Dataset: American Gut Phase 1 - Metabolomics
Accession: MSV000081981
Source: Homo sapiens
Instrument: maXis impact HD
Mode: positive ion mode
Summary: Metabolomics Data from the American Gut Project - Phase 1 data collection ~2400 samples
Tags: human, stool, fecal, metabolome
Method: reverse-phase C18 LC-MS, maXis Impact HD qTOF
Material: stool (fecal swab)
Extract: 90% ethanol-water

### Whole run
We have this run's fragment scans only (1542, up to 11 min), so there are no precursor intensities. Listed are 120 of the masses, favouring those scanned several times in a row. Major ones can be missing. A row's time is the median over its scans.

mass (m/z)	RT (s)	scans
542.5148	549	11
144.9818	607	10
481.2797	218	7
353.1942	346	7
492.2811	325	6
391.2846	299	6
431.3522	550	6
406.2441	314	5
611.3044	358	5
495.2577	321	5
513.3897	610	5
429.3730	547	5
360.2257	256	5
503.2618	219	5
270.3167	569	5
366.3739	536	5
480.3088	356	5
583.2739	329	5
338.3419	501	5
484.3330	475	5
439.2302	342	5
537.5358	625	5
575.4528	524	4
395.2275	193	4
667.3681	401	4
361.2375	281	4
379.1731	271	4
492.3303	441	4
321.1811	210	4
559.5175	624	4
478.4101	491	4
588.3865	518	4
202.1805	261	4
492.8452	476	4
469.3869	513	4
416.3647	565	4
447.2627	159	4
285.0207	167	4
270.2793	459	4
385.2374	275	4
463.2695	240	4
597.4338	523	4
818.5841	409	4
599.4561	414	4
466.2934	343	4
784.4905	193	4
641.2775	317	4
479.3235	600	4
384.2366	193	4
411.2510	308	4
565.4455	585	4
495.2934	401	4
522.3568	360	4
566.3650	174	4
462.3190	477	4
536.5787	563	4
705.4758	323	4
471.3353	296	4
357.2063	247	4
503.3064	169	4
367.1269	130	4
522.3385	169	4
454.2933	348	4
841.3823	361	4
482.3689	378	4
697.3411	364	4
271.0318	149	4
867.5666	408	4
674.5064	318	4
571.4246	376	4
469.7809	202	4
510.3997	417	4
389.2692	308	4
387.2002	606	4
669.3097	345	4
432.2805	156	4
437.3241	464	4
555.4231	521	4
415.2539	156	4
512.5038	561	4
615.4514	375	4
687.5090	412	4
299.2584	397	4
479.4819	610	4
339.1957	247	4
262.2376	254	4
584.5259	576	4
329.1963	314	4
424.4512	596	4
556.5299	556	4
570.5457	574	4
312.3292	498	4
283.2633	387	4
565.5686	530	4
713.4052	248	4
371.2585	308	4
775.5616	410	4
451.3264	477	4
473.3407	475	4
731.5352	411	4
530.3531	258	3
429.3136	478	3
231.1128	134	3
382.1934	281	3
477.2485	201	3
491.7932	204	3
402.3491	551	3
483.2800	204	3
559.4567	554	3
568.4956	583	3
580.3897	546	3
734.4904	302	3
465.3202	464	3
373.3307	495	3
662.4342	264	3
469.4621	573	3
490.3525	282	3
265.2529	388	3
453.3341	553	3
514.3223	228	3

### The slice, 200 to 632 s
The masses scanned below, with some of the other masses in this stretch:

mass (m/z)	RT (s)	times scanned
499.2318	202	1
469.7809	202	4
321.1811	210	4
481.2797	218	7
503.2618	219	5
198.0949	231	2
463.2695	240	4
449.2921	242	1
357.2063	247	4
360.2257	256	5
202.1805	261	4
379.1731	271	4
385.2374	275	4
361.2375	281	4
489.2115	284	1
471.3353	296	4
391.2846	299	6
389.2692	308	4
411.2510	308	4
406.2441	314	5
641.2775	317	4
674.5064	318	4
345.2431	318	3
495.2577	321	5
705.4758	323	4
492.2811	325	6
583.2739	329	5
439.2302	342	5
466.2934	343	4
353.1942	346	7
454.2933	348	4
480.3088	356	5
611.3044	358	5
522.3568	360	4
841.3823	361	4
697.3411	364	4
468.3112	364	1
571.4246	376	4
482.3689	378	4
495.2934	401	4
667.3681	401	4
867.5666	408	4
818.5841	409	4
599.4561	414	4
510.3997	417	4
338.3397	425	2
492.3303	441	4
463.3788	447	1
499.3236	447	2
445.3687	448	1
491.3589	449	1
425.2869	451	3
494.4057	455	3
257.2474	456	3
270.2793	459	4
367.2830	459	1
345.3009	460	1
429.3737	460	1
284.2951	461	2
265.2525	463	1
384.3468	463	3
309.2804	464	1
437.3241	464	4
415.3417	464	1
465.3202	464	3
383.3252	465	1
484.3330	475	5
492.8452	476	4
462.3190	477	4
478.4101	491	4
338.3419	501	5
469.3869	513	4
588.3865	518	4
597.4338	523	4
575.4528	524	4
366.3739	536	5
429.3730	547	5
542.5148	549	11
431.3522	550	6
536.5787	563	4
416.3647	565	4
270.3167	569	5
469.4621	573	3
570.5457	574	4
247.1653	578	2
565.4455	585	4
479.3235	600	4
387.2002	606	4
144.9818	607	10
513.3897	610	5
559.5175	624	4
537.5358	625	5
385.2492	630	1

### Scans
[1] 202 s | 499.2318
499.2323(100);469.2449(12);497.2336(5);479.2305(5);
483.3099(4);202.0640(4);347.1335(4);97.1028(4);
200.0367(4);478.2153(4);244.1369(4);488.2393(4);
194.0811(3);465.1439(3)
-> Composition C26H36NaO8+; not identified further. Another ion of the same compound would help confirm this.

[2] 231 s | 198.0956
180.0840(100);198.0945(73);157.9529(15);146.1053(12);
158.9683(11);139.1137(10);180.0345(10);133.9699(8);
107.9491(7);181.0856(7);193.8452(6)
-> Mass differences fit H2O to 180.0840. Formula candidates: C10H16NOS+, score 0.12. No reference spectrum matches.

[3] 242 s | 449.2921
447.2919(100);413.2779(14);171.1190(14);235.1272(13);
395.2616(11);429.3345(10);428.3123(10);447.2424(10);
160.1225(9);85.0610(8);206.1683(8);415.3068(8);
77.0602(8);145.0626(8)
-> Mass differences fit 3 H2O to 395.2616. Fragments with one fitting formula: 77.0602 C3H9O2+. Formula: undetermined. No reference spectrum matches.

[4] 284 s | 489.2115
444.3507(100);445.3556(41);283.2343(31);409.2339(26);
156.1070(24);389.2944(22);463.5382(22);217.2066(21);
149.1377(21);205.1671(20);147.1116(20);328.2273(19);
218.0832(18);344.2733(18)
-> Fragments with one fitting formula: 147.1116 C6H15N2O2+. Formula: undetermined. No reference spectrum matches.

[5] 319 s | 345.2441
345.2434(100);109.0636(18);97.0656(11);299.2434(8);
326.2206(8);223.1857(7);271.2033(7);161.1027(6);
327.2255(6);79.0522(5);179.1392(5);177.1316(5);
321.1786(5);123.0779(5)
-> Best ion formula, uncertain: C22H33O3+. This scan alone may not settle the call.

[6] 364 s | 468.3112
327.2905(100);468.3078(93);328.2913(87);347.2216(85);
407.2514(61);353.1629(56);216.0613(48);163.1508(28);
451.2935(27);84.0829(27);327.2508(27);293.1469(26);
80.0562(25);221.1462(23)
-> Best ion formula, uncertain: C29H42NO4+.

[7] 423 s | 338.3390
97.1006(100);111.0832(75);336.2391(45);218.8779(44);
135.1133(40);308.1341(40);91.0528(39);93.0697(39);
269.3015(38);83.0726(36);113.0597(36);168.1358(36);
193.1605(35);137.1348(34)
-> Fragments with one fitting formula: 113.0597 C6H9O2+, 97.1006 C7H13+, 93.0697 C7H9+. Formula: undetermined. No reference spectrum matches.

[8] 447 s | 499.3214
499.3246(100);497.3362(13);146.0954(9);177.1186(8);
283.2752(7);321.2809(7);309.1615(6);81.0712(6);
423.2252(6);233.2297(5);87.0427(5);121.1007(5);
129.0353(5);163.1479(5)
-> Fragments with one fitting formula: 163.1479 C12H19+, 146.0954 C10H12N+, 121.1007 C9H13+. Formula: undetermined. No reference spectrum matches.

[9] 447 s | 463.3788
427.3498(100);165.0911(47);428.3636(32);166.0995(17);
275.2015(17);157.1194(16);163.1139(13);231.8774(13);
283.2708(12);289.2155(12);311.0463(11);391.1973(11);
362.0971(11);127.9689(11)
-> Best ion formula, uncertain: C29H51O4+. Some main peaks are unassigned, so the spectrum may be mixed.

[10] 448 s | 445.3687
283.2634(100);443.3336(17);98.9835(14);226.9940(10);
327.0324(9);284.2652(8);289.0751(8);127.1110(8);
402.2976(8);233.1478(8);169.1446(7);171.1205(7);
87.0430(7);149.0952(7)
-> Best ion formula, uncertain: C29H49O3+. Confidence 0.60.
Peak assignments:
m/z 283.2634 C18H35O2+
m/z 149.0952 C10H13O+
m/z 127.1110 C8H15O+
m/z 87.0430 C4H7O2+

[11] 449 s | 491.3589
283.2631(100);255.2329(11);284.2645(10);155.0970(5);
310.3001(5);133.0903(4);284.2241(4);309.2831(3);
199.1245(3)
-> [M+H]+ of C26H50O8; a weak lead is CCCCCCCCCCCCCCCC(=O)OCCOCCOCCOCCOCC(=O)O or something close to it. This scan alone may not settle the call. Confidence 0.67.
Peak assignments:
m/z 283.2631 C18H35O2+
m/z 255.2329 C16H31O2+

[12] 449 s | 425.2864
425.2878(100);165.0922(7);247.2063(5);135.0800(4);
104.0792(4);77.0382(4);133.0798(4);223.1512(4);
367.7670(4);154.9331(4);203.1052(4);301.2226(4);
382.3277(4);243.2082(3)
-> Best ion formula, uncertain: C22H42NaO6+. This scan alone may not settle the call.

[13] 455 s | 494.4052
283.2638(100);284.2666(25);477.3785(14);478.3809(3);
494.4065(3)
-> Composition C26H56NO7+; not identified further. Some main peaks are unassigned, so the spectrum may be mixed.

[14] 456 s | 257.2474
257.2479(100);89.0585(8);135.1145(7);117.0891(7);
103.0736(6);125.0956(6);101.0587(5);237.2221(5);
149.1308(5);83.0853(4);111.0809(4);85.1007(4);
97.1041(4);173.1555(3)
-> Composition C16H33O2+; not identified further.

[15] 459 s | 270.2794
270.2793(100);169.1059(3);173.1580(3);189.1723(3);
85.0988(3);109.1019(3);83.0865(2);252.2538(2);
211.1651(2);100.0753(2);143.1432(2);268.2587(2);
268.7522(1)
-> Best ion formula, uncertain: C17H36NO+. This scan alone may not settle the call.

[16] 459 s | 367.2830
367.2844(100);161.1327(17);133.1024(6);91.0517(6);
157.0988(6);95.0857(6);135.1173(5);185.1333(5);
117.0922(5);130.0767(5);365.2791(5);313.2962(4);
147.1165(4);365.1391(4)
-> Fragments with one fitting formula: 161.1327 C12H17+, 147.1165 C11H15+, 135.1173 C10H15+, 95.0857 C7H11+. Formula: undetermined. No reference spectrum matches.

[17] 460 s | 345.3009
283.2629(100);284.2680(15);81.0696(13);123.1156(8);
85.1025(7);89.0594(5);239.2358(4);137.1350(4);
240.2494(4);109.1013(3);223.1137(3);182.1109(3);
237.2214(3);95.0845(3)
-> [M+H]+ of C20H40O4; probably 2-(2-hydroxyethoxy)ethyl hexadecanoate, CCCCCCCCCCCCCCCC(=O)OCCOCCO or a near isomer. Confidence 0.78. Likely class: Fatty Acyls.
Peak assignments:
m/z 283.2629 C18H35O2+ (C2H6O2 lost)
m/z 239.2358 C16H31O+
m/z 123.1156 C9H15+
m/z 81.0696 C6H9+

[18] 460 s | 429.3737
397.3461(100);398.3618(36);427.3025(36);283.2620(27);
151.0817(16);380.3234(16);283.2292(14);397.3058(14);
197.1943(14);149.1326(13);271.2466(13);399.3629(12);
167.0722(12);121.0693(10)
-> Best ion formula, uncertain: C29H49O2+.

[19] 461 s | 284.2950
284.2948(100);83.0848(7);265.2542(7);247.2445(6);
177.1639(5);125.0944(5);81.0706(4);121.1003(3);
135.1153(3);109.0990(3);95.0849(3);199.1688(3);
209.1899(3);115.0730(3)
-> Best ion formula, uncertain: C18H38NO+.

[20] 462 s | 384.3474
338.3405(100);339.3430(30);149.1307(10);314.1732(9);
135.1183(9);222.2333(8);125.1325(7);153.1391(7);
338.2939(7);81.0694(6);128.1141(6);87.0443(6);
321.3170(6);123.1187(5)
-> C23H46NO3+; most likely C23H45NO3 as [M+H]+. No structure assigned. Confidence 0.72.
Peak assignments:
m/z 338.3405 C22H44NO+ (CH2O2 lost)
m/z 125.1325 C9H17+
m/z 87.0443 C4H7O2+
m/z 81.0694 C6H9+

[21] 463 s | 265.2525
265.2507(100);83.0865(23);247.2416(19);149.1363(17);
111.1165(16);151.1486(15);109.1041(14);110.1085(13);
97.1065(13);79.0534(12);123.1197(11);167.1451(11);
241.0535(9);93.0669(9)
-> Composition C18H33O+; not identified further.

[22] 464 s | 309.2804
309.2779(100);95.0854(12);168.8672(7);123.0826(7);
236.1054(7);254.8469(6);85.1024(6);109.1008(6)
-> Best ion formula, uncertain: C20H37O2+. This scan alone may not settle the call.

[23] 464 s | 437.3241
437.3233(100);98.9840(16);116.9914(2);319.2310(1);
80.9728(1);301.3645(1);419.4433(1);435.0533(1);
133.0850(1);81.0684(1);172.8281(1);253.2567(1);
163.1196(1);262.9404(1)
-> Best ion formula, uncertain: C24H46NaO5+. Another ion of the same compound would help confirm this. Confidence 0.68.

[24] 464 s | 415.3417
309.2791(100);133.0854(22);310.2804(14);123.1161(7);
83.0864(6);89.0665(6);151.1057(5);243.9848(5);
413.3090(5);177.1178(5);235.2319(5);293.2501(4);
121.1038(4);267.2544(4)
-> C24H47O5+; most likely C24H46O5 as [M+H]+. No structure assigned. Confidence 0.83. Likely class: Fatty Acyls.
Peak assignments:
m/z 309.2791 C20H37O2+
m/z 123.1161 C9H15+
Possible structures for C24H46O5 [M+H]+ (probability):
2-[2-(2-hydroxyethoxy)ethoxy]ethyl (Z)-octadec-9-enoate, CCCCCCCCC=CCCCCCCCC(=O)OCCOCCOCCO 0.38
CCCCCCCCC=CCCCCCCCC(=O)OCCC(CO)(CO)CO 0.05
CCCCC=CC=CCCCCCCCCOCCOCCOCCOCCO 0.04
none of these 0.53

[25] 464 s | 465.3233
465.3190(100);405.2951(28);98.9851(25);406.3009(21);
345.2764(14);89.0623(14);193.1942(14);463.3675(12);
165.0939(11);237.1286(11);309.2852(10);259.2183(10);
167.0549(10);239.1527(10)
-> Best ion formula, uncertain: C27H45O6+. This scan alone may not settle the call.

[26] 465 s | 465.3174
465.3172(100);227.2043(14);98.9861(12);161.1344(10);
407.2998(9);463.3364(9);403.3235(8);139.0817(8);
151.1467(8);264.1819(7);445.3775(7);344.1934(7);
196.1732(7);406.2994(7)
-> Best ion formula, uncertain: C25H46NaO6+. This scan alone may not settle the call.

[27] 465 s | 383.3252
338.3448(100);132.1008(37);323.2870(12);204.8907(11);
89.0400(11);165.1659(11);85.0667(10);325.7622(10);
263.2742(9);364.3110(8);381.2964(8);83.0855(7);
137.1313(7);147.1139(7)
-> Fragments with one fitting formula: 137.1313 C10H17+, 83.0855 C6H11+. Formula: undetermined. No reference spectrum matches.

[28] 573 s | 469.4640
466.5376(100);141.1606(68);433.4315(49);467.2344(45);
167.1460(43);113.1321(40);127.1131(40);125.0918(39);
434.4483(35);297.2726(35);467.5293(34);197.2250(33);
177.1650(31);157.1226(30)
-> Best ion formula, uncertain: C30H61O3+. This scan alone may not settle the call. Some main peaks are unassigned, so the spectrum may be mixed.

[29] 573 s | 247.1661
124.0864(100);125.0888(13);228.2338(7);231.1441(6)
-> Composition C12H19N6+; not identified further. This scan alone may not settle the call. Confidence 0.97.
Peak assignments:
m/z 124.0864 C6H10N3+

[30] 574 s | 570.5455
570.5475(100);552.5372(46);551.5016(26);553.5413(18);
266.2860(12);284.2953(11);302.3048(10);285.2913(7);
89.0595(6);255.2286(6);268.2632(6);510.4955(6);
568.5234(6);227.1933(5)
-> C35H72NO4+; most likely C35H71NO4 as [M+H]+. No structure assigned. Confidence 0.75. Likely class: Sphingolipids.
Peak assignments:
m/z 570.5475 C35H72NO4+ (precursor)
m/z 552.5372 C35H70NO3+ (H2O lost)
m/z 302.3048 C18H40NO2+
m/z 284.2953 C18H38NO+
m/z 268.2632 C17H34NO+

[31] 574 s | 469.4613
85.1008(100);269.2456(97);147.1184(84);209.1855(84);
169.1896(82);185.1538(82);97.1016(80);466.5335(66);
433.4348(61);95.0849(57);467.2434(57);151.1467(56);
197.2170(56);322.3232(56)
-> Best ion formula, uncertain: C30H61O3+. Some main peaks are unassigned, so the spectrum may be mixed.

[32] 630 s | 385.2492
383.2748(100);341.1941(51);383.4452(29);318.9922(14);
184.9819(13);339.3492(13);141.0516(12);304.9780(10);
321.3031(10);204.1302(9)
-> Best ion formula, uncertain: C20H37N2O3S+. This scan alone may not settle the call.

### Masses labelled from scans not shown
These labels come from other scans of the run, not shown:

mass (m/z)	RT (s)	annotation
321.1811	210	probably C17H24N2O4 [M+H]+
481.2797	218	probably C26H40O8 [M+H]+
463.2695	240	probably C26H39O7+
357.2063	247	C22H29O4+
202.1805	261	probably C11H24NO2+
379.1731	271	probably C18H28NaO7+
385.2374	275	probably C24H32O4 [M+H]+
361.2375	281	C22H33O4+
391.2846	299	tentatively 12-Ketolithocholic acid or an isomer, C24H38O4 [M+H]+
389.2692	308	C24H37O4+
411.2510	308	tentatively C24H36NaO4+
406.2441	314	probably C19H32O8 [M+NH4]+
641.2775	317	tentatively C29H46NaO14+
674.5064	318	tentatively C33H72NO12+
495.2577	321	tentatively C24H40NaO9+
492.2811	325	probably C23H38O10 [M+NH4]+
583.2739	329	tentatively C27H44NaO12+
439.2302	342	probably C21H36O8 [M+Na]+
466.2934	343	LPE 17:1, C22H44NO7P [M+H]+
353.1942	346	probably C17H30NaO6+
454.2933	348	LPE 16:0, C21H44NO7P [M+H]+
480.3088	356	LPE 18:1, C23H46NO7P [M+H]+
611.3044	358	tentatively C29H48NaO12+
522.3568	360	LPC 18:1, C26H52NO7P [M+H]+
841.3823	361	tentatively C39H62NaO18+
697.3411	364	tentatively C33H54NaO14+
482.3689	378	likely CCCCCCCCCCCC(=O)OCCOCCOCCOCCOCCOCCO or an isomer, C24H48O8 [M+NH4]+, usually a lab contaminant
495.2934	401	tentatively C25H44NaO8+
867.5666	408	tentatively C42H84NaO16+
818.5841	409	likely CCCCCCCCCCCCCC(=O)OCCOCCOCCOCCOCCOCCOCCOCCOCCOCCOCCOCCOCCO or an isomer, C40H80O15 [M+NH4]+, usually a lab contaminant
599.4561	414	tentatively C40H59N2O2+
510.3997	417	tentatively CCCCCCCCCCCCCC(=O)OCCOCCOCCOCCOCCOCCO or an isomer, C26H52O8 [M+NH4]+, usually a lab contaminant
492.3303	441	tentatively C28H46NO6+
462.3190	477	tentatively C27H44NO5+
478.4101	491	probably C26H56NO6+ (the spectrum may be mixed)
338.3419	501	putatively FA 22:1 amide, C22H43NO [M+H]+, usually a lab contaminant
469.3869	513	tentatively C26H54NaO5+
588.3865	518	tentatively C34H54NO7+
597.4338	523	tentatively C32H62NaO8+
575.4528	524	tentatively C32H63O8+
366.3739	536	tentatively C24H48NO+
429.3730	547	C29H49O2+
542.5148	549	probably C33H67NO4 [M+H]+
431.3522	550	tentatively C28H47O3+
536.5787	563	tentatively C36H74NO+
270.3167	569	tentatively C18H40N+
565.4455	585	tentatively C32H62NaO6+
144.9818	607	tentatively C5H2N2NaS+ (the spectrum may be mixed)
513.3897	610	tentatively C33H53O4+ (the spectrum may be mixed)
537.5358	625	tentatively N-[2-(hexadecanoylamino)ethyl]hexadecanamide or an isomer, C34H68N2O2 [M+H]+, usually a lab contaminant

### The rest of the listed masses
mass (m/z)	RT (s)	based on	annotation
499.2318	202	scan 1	probably C26H36NaO8+
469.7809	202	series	likely a PEG-type polymer or detergent, in a series with steps of C2H4O
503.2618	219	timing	probably [M+Na]+ of the molecule that gives 481.2797 (C26H40O8)
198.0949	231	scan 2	unassigned
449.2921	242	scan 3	unassigned
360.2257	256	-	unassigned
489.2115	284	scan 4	unassigned
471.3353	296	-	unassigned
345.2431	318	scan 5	tentatively C22H33O3+
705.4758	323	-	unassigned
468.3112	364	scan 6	tentatively C29H42NO4+
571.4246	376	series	likely a PEG-type polymer or detergent, in a series with steps of C2H4O
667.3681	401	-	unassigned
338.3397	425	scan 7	unassigned
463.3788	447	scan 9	tentatively C29H51O4+ (the spectrum may be mixed)
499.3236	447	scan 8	unassigned
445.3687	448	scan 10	tentatively C29H49O3+
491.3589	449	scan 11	tentatively CCCCCCCCCCCCCCCC(=O)OCCOCCOCCOCCOCC(=O)O or an isomer, C26H50O8 [M+H]+, usually a lab contaminant
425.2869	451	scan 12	tentatively C22H42NaO6+
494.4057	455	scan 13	probably C26H56NO7+ (the spectrum may be mixed)
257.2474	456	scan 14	probably C16H33O2+
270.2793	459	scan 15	tentatively C17H36NO+
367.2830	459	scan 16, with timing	probably [M+Na]+ of the molecule that gives 345.3009 (likely 2-(2-hydroxyethoxy)ethyl hexadecanoate or an isomer), usually a lab contaminant
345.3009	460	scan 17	likely 2-(2-hydroxyethoxy)ethyl hexadecanoate or an isomer, C20H40O4 [M+H]+, usually a lab contaminant
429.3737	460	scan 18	tentatively C29H49O2+
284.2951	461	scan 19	tentatively C18H38NO+
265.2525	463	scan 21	probably C18H33O+
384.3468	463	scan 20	probably C23H45NO3 [M+H]+
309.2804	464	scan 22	tentatively C20H37O2+
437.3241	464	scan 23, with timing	probably [M+Na]+ of the molecule that gives 415.3417 (C24H46O5)
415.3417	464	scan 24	probably C24H46O5 [M+H]+
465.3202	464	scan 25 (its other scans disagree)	tentatively C27H45O6+
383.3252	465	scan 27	unassigned
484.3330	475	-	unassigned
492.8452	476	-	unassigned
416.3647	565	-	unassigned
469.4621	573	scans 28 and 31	tentatively C30H61O3+ (the spectrum may be mixed)
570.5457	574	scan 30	probably C35H71NO4 [M+H]+
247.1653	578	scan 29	probably C12H19N6+
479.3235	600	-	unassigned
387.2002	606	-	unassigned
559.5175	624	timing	probably [M+Na]+ of the molecule that gives 537.5358 (tentatively N-[2-(hexadecanoylamino)ethyl]hexadecanamide or an isomer), usually a lab contaminant
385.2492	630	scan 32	tentatively C20H37N2O3S+

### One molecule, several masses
- At 218 s, 2 masses probably come from one molecule, C26H40O8: 481.2797 [M+H]+ and 503.2618 [M+Na]+.
- At 460 s, 2 masses probably come from one molecule, likely 2-(2-hydroxyethoxy)ethyl hexadecanoate or an isomer (C20H40O4), usually a lab contaminant: 345.3009 [M+H]+ and 367.2830 [M+Na]+.
- At 464 s, 2 masses probably come from one molecule, C24H46O5: 415.3417 [M+H]+ and 437.3241 [M+Na]+.
- At 625 s, 2 masses probably come from one molecule, tentatively N-[2-(hexadecanoylamino)ethyl]hexadecanamide or an isomer (C34H68N2O2), usually a lab contaminant: 537.5358 [M+H]+ and 559.5175 [M+Na]+.